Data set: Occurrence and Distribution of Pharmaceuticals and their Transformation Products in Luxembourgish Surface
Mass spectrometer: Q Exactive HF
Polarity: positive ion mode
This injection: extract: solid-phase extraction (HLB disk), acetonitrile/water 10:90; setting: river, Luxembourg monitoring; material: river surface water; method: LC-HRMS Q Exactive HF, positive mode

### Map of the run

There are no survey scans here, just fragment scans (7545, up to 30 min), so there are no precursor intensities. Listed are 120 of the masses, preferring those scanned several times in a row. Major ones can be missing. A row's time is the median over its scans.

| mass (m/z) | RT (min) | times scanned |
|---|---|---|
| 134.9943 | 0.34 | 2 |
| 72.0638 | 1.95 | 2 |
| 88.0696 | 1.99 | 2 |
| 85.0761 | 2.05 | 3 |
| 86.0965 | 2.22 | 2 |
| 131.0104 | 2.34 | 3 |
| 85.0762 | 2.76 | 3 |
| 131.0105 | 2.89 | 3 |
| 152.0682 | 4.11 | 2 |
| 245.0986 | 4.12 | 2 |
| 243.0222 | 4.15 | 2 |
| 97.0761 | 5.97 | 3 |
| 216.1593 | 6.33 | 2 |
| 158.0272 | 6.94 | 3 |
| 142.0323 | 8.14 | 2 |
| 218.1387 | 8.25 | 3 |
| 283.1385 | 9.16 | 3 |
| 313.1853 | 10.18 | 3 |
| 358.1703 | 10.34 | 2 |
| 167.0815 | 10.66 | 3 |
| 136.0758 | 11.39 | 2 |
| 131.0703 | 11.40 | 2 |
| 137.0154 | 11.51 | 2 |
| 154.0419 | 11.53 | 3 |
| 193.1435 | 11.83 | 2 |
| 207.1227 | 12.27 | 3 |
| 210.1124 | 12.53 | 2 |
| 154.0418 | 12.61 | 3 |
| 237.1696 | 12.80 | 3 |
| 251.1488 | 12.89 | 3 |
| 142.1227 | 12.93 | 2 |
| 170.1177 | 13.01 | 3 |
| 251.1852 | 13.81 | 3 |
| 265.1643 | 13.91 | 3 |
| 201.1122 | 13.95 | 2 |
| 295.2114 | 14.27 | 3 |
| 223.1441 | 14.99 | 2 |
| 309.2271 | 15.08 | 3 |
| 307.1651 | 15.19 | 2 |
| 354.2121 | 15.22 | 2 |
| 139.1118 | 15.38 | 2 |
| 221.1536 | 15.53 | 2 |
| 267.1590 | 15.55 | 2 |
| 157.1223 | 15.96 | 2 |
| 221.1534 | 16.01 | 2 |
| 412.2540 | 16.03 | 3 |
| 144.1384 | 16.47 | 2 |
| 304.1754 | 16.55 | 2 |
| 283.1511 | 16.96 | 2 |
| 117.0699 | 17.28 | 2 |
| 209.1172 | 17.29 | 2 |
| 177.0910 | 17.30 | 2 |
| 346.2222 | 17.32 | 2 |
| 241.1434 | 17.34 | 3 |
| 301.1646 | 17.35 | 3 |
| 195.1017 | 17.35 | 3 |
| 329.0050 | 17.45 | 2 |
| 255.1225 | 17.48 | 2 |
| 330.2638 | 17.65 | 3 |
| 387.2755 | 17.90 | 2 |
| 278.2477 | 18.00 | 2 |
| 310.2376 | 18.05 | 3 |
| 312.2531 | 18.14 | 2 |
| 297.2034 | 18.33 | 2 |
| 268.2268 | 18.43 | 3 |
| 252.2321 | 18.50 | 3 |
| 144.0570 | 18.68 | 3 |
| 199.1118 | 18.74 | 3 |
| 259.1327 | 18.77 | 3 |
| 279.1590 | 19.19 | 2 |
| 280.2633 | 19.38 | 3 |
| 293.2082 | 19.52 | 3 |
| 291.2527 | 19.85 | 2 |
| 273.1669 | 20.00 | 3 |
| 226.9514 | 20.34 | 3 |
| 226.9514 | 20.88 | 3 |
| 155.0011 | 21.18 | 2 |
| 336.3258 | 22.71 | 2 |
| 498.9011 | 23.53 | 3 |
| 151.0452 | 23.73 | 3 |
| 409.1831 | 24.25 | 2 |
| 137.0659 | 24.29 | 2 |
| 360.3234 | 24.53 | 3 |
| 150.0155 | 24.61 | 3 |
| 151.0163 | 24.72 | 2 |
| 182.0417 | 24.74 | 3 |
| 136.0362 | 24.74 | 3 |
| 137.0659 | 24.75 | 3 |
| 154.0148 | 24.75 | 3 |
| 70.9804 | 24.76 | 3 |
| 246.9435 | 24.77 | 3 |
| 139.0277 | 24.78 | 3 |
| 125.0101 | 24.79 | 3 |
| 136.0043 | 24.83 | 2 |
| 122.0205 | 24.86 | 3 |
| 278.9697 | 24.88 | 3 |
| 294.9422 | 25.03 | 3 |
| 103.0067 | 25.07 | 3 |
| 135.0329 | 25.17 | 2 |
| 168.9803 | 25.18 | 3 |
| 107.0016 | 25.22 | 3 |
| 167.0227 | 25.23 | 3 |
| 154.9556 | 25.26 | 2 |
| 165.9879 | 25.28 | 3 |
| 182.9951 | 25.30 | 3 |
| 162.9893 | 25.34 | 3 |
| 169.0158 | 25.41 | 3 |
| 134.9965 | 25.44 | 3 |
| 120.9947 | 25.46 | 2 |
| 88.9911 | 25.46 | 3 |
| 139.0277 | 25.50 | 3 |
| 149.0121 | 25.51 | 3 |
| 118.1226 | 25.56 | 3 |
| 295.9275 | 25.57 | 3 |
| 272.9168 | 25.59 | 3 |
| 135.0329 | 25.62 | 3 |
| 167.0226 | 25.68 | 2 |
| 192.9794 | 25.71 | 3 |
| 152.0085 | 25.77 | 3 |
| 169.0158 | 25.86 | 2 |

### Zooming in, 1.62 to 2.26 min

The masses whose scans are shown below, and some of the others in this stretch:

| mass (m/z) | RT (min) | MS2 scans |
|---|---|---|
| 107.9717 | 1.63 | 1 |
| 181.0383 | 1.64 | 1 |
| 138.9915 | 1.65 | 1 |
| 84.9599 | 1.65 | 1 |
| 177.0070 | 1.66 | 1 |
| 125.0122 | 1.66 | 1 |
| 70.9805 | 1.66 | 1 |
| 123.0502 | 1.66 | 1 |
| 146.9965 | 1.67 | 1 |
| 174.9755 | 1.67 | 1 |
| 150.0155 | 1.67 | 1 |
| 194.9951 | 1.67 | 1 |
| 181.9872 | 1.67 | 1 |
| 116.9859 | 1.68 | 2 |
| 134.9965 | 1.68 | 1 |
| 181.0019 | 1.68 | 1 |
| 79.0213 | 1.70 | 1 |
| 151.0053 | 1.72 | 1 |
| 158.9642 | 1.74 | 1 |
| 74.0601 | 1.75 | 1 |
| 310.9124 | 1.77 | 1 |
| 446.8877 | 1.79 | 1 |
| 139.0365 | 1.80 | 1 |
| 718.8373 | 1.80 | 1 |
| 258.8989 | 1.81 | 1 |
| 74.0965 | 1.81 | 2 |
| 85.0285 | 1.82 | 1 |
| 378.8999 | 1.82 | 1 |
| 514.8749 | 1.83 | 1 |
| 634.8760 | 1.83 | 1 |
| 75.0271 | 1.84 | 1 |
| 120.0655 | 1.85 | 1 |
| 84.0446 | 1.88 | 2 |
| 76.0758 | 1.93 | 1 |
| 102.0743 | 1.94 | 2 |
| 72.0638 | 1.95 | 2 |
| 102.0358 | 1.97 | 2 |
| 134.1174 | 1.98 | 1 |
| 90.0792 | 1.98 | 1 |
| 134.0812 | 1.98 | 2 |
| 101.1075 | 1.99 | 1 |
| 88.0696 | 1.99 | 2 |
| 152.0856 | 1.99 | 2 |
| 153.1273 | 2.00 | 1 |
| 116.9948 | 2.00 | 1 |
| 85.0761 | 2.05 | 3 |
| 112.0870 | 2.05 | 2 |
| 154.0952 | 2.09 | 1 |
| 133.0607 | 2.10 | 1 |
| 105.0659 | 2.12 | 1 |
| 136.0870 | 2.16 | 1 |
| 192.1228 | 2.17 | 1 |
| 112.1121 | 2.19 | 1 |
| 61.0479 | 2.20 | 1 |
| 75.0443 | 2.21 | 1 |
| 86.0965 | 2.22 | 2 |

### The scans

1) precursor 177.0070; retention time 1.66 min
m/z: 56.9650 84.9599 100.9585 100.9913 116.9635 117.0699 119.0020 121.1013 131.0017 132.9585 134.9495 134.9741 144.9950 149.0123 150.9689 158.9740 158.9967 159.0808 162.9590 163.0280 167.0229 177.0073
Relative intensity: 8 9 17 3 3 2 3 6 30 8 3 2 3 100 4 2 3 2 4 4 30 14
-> Probably not a sample metabolite as such: calcium adduct ion, CaC4H9O5+.

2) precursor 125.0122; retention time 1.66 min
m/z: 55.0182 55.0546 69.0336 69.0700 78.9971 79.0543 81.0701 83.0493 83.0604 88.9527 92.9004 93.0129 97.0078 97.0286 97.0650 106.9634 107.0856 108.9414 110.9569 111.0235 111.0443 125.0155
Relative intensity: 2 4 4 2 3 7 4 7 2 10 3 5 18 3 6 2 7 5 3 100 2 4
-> No confident match or formula.

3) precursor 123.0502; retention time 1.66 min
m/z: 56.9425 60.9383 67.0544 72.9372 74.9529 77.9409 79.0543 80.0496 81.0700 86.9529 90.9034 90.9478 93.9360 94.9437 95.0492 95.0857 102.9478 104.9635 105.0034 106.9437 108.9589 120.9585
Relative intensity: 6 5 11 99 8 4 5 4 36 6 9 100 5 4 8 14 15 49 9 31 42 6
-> Not annotated.

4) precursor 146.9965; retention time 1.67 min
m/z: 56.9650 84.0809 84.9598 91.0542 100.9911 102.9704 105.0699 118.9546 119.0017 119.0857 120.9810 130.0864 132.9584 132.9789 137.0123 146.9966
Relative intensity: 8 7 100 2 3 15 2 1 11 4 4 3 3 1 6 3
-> Probably not a sample metabolite as such: calcium adduct ion, CaC3H7O4+.

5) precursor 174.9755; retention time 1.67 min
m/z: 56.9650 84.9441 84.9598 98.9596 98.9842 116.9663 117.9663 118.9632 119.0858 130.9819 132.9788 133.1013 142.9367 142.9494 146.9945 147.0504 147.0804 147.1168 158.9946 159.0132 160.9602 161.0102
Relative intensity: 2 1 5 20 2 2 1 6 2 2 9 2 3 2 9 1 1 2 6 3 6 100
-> Reads as inorganic or metal-containing ion.

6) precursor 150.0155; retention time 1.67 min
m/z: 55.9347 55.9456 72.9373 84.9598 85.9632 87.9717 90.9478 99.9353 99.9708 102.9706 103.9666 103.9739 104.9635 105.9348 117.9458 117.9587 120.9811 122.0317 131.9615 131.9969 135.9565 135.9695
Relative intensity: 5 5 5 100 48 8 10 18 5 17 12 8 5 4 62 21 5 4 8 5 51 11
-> Reads as inorganic or metal-containing ion.

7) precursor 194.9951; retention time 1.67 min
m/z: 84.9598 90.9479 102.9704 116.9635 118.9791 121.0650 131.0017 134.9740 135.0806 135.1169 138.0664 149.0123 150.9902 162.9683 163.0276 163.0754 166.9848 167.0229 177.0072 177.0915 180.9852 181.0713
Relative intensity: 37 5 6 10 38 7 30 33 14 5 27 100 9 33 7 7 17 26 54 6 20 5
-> Losses from the precursor: CH4O to 162.9683, C2H4O2 to 134.9740.

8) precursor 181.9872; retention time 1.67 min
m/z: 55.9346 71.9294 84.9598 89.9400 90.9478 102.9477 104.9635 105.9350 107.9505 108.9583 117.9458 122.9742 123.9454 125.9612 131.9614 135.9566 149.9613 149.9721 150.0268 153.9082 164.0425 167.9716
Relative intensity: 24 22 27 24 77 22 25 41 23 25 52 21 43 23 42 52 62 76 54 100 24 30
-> Reads as inorganic or metal-containing ion.

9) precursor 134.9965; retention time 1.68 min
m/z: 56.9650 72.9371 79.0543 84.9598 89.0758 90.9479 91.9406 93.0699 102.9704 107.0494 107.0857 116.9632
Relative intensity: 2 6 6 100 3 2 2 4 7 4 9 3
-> Reads as inorganic or metal-containing ion.

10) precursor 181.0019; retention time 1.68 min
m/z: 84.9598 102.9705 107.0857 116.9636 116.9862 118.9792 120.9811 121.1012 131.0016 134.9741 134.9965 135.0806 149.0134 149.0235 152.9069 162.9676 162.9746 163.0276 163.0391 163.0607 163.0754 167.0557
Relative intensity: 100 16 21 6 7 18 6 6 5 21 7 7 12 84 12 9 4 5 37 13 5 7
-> Probably not a sample metabolite as such: calcium adduct ion, CaC4H8NO3Na+.

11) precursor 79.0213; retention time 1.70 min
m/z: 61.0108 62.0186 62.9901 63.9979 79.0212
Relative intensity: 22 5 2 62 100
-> [M+H]+ of C2H6OS: Dimethyl sulfoxide, C[S+](C)[O-].
Possible structures for C2H6OS [M+H]+ (probability): Dimethyl sulfoxide, C[S+](C)[O-] (90%); none of these (10%)
Fragment ions: 61.0108 C2H5S+ (H2O lost); 79.0212 C2H7OS+ precursor

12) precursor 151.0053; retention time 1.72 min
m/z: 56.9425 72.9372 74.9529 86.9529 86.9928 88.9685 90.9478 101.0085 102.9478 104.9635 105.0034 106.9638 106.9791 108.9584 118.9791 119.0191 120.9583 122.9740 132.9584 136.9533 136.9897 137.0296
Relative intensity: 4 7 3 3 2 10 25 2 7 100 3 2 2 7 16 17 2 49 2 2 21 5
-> Reads as inorganic or metal-containing ion.

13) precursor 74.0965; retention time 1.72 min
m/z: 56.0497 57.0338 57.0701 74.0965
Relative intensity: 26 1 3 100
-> Tentative composition C4H12N+.

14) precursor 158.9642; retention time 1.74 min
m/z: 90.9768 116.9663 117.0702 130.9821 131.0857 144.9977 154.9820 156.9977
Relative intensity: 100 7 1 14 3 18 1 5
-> Reads as salt cluster ion.

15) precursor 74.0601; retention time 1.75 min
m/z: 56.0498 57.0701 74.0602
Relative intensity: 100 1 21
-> Likely formula C3H7NO ([M+H]+, ion C3H8NO+).
Possible structures for C3H7NO [M+H]+ (probability): Aminoacetone, CC(=O)CN (28%); none of these (72%)
Fragment ions: 56.0498 C3H6N+ (H2O lost); 74.0602 C3H8NO+ precursor

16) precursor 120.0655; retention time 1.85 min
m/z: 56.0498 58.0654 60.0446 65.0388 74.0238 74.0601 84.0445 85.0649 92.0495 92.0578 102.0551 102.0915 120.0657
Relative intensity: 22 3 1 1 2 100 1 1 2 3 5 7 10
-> Likely formula C4H9NO3 ([M+H]+, ion C4H10NO3+). Class: Carboxylic acids and derivatives.
Possible structures for C4H9NO3 [M+H]+ (probability): threonine, CC(O)C(N)C(=O)O (16%); none of these (84%)
Fragment ions: 56.0498 C3H6N+ (CH2O2 + H2O lost); 74.0601 C3H8NO+ (CH2O2 lost); 102.0551 C4H8NO2+ (H2O lost); 120.0657 C4H10NO3+ precursor

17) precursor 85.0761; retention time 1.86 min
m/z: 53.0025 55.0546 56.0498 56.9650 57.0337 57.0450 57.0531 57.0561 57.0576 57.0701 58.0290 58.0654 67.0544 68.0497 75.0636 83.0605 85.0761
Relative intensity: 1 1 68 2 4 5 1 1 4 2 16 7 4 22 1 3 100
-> Likely formula C4H8N2 ([M+H]+, ion C4H9N2+).
Fragment ions: 56.0498 C3H6N+ (CH3N lost); 57.0450 C2H5N2+ (C2H4 lost); 58.0654 C3H8N+ (HCN lost); 68.0497 C4H6N+ (NH3 lost); 85.0761 C4H9N2+ precursor

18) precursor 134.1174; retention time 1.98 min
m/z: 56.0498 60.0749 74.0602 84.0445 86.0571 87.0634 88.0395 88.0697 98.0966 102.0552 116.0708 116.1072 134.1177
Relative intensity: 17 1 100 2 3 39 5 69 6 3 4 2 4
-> Likely formula C6H15NO2 ([M+H]+, ion C6H16NO2+).
Possible structures for C6H15NO2 [M+H]+ (probability): CC(C)NC(C)C(O)O (in silico) (10%); Diisopropanolamine, CC(O)CNCC(C)O (9%); 4-(2-hydroxyethylamino)butan-2-ol, CC(O)CCNCCO (3%); none of these (78%)
Fragment ions: 56.0498 C3H6N+; 74.0602 C3H8NO+ (C3H8O lost); 98.0966 C6H12N+ (2 H2O lost); 134.1177 C6H16NO2+ precursor

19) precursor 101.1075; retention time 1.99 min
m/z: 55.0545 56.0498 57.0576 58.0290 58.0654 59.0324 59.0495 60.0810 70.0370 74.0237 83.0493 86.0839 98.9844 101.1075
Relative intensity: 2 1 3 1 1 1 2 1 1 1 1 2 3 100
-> Composition C5H13N2+; not identified further.
Fragment ions: 55.0545 C4H7+ (CH6N2 lost); 56.0498 C3H6N+ (C2H7N lost); 58.0654 C3H8N+ (C2H5N lost); 60.0810 C3H10N+ (C2H3N lost); 101.1075 C5H13N2+ precursor

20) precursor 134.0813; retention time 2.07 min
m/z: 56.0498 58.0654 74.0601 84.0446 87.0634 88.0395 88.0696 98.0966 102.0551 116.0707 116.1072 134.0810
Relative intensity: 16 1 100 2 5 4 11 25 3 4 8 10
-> Likely formula C5H11NO3 ([M+H]+, ion C5H12NO3+).
Possible structures for C5H11NO3 [M+H]+ (probability): methyl (2S,3S)-2-amino-3-hydroxybutanoate, COC(=O)C(N)C(C)O (14%); methyl (2S)-2-amino-4-hydroxybutanoate, COC(=O)C(N)CCO (in silico) (3%); none of these (83%)
Fragment ions: 56.0498 C3H6N+ (C2H6O3 lost); 74.0601 C3H8NO+ (C2H4O2 lost); 88.0395 C3H6NO2+ (C2H6O lost); 116.0707 C5H10NO2+ (H2O lost); 134.0810 C5H12NO3+ precursor

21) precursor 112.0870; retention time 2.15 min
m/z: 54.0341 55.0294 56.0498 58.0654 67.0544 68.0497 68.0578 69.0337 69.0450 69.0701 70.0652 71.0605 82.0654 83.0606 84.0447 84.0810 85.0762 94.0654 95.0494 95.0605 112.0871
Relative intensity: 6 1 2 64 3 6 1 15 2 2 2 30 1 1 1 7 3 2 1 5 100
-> Composition C5H10N3+; not identified further.
Fragment ions: 54.0341 C3H4N+ (C2H6N2 lost); 58.0654 C3H8N+ (C2H2N2 lost); 68.0497 C4H6N+ (CH4N2 lost); 71.0605 C3H7N2+ (C2H3N lost); 85.0762 C4H9N2+ (HCN lost); 95.0605 C5H7N2+ (NH3 lost); 112.0871 C5H10N3+ precursor

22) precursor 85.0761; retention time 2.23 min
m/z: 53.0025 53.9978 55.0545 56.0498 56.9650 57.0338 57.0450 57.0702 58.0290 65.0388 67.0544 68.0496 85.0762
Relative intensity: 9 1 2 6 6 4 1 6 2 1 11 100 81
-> Likely formula C4H8N2 ([M+H]+, ion C4H9N2+).
Fragment ions: 56.0498 C3H6N+ (CH3N lost); 68.0496 C4H6N+ (NH3 lost); 85.0762 C4H9N2+ precursor

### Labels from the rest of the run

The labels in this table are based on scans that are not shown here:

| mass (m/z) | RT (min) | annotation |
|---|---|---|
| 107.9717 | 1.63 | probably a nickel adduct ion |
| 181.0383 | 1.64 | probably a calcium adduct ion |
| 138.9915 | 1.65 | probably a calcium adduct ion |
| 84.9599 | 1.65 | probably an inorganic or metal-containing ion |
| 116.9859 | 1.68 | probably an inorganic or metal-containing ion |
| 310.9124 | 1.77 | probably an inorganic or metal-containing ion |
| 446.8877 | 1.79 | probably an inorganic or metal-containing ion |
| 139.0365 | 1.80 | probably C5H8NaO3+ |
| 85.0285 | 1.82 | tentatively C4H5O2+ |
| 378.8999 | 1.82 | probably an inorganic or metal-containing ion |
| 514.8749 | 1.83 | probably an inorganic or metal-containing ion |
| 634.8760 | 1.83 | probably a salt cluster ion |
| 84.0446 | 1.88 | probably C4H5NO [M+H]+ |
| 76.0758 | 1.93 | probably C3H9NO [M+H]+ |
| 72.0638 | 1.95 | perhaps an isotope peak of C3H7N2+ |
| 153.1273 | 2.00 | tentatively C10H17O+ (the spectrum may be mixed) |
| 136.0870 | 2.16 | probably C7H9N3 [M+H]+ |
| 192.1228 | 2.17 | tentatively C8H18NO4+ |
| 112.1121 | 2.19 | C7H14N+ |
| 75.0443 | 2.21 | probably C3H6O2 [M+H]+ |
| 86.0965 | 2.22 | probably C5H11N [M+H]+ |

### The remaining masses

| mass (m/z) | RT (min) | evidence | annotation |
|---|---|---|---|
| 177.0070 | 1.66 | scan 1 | probably a calcium adduct ion |
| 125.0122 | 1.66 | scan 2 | no label |
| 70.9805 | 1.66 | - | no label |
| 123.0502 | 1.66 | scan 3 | no label |
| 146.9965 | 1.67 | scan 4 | probably a calcium adduct ion |
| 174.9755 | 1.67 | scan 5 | probably an inorganic or metal-containing ion |
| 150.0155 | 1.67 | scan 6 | probably an inorganic or metal-containing ion |
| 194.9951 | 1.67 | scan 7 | no label |
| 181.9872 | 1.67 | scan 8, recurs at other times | probably an inorganic or metal-containing ion (perhaps background, or a peak's tail) |
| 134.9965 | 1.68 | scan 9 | probably an inorganic or metal-containing ion |
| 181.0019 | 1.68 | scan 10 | probably a calcium adduct ion |
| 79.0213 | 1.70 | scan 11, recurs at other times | Dimethyl sulfoxide, C2H6OS [M+H]+, usually a lab contaminant (perhaps background, or a peak's tail) |
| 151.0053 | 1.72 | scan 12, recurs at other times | probably an inorganic or metal-containing ion (perhaps background, or a peak's tail) |
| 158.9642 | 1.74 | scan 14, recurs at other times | probably a salt cluster ion (perhaps background, or a peak's tail) |
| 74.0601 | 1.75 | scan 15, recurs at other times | probably C3H7NO [M+H]+ (perhaps background, or a peak's tail) |
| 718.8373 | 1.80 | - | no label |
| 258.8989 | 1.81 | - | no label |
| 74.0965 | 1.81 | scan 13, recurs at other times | tentatively C4H12N+ (perhaps background, or a peak's tail) |
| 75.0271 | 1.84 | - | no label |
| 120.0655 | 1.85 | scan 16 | probably C4H9NO3 [M+H]+ |
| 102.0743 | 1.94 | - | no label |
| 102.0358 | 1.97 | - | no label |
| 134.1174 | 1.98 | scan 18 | probably C6H15NO2 [M+H]+ |
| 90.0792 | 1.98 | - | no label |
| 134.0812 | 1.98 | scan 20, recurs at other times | probably C5H11NO3 [M+H]+ (perhaps background, or a peak's tail) |
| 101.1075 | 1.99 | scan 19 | C5H13N2+ |
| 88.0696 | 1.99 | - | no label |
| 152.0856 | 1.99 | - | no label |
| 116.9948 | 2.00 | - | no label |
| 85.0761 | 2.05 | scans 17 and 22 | probably C4H8N2 [M+H]+ |
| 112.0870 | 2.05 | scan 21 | C5H10N3+ |
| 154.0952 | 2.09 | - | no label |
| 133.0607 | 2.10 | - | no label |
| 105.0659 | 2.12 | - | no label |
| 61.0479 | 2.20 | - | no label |